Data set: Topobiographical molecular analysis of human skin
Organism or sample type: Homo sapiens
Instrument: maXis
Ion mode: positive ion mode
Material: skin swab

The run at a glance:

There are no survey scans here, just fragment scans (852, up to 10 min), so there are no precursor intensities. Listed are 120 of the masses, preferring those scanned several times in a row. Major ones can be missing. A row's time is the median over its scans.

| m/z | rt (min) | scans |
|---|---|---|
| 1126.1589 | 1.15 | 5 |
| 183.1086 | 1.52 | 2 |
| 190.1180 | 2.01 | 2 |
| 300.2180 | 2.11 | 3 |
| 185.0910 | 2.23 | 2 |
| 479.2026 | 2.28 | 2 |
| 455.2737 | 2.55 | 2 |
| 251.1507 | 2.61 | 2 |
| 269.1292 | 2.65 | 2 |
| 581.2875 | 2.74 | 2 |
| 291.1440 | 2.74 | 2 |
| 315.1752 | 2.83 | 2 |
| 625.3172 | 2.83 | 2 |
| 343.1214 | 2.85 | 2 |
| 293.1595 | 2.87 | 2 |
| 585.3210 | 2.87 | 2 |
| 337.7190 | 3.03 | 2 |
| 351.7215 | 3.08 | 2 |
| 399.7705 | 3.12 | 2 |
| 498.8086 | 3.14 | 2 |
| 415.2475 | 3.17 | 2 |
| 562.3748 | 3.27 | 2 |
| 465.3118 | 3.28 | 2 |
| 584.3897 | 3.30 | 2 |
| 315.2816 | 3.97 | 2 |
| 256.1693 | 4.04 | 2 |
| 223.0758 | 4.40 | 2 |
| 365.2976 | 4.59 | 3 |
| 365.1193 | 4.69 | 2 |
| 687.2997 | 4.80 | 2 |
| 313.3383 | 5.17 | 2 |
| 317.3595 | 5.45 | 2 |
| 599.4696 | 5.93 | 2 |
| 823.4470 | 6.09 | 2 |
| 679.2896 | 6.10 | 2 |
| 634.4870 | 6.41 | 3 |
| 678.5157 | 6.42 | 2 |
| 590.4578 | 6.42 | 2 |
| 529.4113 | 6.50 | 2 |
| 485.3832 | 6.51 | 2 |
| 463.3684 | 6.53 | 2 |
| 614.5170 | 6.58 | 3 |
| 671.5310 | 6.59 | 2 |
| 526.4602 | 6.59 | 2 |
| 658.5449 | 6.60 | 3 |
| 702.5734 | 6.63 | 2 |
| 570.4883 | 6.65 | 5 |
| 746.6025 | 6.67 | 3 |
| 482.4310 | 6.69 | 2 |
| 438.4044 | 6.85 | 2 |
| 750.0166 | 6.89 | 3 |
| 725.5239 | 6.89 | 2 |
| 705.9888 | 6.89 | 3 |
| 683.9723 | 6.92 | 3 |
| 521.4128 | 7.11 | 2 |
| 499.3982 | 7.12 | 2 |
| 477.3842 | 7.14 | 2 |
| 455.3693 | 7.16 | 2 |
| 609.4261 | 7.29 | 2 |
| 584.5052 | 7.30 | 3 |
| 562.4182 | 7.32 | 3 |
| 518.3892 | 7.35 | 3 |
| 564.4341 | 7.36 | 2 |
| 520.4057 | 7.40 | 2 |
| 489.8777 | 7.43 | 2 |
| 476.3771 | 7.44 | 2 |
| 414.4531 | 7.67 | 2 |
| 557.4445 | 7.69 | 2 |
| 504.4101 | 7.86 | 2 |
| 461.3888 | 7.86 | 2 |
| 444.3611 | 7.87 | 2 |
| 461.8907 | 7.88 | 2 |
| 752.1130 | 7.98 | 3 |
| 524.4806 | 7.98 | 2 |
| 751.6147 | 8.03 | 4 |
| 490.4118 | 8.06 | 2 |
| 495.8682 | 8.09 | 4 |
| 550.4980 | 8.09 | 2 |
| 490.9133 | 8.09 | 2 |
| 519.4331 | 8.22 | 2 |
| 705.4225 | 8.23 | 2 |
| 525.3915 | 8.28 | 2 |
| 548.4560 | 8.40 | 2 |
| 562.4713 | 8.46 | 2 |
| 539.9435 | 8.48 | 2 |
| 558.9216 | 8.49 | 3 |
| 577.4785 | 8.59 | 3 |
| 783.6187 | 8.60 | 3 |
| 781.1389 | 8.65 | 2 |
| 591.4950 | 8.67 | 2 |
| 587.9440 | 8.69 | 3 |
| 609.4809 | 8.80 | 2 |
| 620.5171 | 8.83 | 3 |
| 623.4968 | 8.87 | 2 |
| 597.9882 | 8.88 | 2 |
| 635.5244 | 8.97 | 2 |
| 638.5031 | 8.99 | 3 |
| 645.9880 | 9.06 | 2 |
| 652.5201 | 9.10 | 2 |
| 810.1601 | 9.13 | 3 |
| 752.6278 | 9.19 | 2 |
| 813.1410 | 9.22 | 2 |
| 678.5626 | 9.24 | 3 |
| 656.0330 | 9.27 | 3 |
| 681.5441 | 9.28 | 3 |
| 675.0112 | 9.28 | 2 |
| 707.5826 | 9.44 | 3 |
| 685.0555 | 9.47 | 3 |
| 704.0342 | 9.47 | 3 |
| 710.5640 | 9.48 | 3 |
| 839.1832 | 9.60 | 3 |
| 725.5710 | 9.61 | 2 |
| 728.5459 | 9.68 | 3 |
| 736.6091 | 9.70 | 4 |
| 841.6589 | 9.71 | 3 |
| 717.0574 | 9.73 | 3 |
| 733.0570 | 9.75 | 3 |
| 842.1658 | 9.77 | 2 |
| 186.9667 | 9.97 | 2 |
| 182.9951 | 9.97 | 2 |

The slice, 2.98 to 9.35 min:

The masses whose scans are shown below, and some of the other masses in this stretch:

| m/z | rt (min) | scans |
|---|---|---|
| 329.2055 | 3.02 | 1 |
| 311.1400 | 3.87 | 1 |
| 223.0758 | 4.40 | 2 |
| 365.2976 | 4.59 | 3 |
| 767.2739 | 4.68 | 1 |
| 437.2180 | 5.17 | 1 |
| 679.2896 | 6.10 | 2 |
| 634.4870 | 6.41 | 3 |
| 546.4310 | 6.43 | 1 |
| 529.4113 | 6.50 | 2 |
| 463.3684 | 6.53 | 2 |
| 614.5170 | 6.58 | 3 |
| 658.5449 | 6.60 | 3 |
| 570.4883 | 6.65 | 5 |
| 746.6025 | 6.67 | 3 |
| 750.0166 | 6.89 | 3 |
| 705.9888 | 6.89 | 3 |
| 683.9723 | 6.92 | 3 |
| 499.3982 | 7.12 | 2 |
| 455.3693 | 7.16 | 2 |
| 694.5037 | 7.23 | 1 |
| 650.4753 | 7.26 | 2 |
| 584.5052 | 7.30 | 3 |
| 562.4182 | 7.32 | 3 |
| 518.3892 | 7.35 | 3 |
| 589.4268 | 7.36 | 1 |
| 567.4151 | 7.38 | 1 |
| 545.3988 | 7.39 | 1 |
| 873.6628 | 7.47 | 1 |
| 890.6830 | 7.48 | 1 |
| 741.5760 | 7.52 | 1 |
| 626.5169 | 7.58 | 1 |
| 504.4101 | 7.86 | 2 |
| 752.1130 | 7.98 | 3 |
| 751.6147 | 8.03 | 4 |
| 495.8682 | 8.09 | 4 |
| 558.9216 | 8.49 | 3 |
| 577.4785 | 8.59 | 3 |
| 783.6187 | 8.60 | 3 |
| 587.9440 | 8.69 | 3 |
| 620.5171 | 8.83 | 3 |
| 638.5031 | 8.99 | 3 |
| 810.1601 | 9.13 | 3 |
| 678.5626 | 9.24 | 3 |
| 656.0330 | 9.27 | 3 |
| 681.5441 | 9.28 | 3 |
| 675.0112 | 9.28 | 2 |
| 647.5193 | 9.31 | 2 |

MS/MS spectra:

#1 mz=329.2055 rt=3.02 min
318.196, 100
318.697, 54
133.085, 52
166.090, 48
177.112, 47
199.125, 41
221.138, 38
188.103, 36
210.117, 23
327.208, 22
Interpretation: Best ion formula, uncertain: C16H29N2O5+. This scan alone may not settle the call.

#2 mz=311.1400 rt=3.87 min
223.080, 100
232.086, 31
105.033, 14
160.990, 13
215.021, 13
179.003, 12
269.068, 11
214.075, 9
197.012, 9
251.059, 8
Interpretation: Best ion formula, uncertain: C18H19N2O3+. Much of the strong signal is not assigned to this ion.

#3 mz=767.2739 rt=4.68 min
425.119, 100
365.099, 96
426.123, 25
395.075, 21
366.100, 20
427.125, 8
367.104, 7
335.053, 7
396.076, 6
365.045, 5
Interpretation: Best ion formula, uncertain: C34H48NaO18+. Confidence 0.60.
Peak assignments:
- 425.119 C21H22NaO8+

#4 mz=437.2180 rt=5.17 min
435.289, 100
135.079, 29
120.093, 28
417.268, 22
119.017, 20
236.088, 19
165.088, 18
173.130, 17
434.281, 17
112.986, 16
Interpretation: Best ion formula, uncertain: C27H30N2NaO2+. Another ion of the same compound would help confirm this.

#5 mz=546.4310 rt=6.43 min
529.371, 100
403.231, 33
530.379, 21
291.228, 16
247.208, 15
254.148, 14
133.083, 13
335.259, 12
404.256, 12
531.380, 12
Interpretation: Best ion formula, uncertain: C30H60NO7+. This scan alone may not settle the call. Much of the strong signal is not assigned to this ion.

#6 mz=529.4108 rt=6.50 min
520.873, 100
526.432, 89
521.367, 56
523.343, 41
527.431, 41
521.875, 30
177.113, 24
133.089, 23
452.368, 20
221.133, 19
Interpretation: Best ion formula, uncertain: C30H57O7+. Another ion of the same compound would help confirm this.

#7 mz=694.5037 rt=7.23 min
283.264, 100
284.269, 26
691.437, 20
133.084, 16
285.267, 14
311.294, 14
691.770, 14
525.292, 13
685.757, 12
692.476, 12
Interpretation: The ion is C34H73NNaO11+. Another ion of the same compound would help confirm this. Confidence 0.93.
Peak assignments:
- 311.294 C20H39O2+
- 283.264 C18H35O2+
- 133.084 C6H13O3+

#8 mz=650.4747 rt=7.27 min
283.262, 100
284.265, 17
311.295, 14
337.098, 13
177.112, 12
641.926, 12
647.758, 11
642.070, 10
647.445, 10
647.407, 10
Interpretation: Best ion formula, uncertain: C32H69NNaO10+. Another ion of the same compound would help confirm this. Confidence 0.77.
Peak assignments:
- 311.295 C20H39O2+
- 283.262 C18H35O2+
- 177.112 C8H17O4+

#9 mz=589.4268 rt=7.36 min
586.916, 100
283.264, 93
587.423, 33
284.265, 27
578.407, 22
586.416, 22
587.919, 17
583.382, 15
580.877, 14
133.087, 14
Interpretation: Best ion formula, uncertain: C30H62NaO9+. Another ion of the same compound would help confirm this. Much of the strong signal is not assigned to this ion.

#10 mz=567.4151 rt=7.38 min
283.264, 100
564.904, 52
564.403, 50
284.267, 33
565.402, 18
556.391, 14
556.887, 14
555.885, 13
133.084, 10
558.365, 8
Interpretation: Best ion formula, uncertain: C35H55N2O4+.

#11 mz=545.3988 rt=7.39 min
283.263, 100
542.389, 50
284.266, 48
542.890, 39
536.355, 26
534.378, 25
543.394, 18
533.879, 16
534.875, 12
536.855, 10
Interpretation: Best ion formula, uncertain: C28H58NaO8+. Another ion of the same compound would help confirm this.

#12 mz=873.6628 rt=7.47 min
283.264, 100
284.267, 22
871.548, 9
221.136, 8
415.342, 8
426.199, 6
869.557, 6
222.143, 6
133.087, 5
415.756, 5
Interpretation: Best ion formula, uncertain: C49H94O10P+. Another ion of the same compound would help confirm this. Confidence 0.57.
Peak assignments:
- 283.264 C18H35O2+

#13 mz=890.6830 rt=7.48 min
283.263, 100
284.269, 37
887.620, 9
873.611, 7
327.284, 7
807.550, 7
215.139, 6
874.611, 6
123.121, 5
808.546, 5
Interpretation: Best ion formula, uncertain: C49H97NO10P+.
Peak assignments:
- 327.284 C20H39O3+
- 283.263 C18H35O2+

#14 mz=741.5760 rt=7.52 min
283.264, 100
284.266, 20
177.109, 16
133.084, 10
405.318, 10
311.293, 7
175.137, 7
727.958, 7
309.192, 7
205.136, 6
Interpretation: Best ion formula, uncertain: C43H82O7P+. Another ion of the same compound would help confirm this. Confidence 0.62.
Peak assignments:
- 311.293 C20H39O2+
- 283.264 C18H35O2+

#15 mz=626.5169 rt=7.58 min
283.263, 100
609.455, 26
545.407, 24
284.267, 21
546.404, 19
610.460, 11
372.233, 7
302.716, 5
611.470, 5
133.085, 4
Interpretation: Best ion formula, uncertain: C33H72NO9+. Confidence 0.68.
Candidates for C33H68O9 [M+NH4]+, with the chance of each:
- 0.25 CCCCCCCCCCCCCCCCCOCCOCCOCCOCCOCCOCCOCCOCCO
- 0.03 CCCCCCCCCCCCCCCCOCCOCCOCCOCCOCCOCCOCCOCCOC
- 0.72 none of these
Peak assignments:
- 283.263 C18H35O2+

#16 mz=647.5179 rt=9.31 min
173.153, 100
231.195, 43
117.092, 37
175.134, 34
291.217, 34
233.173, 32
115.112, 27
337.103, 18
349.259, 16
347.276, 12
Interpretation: Best ion formula, uncertain: C35H71N2O8+. Another ion of the same compound would help confirm this. Confidence 0.51.
Peak assignments:
- 347.276 C19H39O5+
- 291.217 C15H31O5+
- 233.173 C12H25O4+
- 231.195 C13H27O3+
- 173.153 C10H21O2+
- 117.092 C6H13O2+
- 115.112 C7H15O+

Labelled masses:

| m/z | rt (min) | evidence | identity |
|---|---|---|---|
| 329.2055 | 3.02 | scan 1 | tentatively C16H29N2O5+ |
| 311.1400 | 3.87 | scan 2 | tentatively C18H19N2O3+ (the spectrum may be mixed) |
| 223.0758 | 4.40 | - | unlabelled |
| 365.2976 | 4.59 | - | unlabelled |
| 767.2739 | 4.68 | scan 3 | tentatively C34H48NaO18+ |
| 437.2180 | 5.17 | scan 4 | tentatively C27H30N2NaO2+ |
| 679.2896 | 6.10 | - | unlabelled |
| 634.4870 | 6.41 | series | likely an ethoxylated polymer, in a series 44.026 Da apart in neutral mass |
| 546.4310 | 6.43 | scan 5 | tentatively C30H60NO7+ (the spectrum may be mixed), in a PEG-type series, so probably a contaminant |
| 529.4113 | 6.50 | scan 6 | tentatively C30H57O7+, in a PEG-type series, so probably a contaminant |
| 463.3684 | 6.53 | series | likely an ethoxylated polymer, in a series 44.026 Da apart in neutral mass |
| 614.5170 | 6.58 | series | likely an ethoxylated polymer, in a series 44.026 Da apart in neutral mass |
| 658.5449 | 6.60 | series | likely an ethoxylated polymer, in a series 44.026 Da apart in neutral mass |
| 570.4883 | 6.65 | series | likely an ethoxylated polymer, in a series 44.026 Da apart in neutral mass |
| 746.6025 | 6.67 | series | likely an ethoxylated polymer, in a series 44.026 Da apart in neutral mass |
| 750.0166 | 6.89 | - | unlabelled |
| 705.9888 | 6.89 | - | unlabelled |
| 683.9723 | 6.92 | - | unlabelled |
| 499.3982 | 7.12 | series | likely an ethoxylated polymer, in a series 44.026 Da apart in neutral mass |
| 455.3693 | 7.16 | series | likely an ethoxylated polymer, in a series 44.026 Da apart in neutral mass |
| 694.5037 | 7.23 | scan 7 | probably C34H73NNaO11+, in a PEG-type series, so probably a contaminant |
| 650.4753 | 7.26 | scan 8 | tentatively C32H69NNaO10+, in a PEG-type series, so probably a contaminant |
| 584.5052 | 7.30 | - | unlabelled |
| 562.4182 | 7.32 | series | likely an ethoxylated polymer, in a series 44.026 Da apart in neutral mass |
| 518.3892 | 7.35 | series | likely an ethoxylated polymer, in a series 44.026 Da apart in neutral mass |
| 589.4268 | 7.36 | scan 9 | tentatively C30H62NaO9+ (the spectrum may be mixed) |
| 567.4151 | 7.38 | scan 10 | tentatively C35H55N2O4+ |
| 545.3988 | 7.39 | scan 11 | tentatively C28H58NaO8+ |
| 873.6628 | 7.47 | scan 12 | tentatively C49H94O10P+ |
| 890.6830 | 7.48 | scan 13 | tentatively C49H97NO10P+ |
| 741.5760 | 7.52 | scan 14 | tentatively C43H82O7P+ |
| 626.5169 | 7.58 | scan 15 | tentatively C33H72NO9+ |
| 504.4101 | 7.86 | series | likely an ethoxylated polymer, in a series 44.026 Da apart in neutral mass |
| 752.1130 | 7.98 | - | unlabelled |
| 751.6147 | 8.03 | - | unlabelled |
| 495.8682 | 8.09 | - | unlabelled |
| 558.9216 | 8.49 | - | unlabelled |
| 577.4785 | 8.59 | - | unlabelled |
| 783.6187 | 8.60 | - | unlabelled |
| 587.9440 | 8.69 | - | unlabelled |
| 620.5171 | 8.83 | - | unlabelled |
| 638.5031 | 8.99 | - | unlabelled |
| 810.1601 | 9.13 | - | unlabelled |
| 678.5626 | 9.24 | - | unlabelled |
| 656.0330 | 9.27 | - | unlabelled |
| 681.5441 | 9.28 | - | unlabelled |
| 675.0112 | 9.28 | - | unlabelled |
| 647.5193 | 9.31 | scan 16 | tentatively C35H71N2O8+ |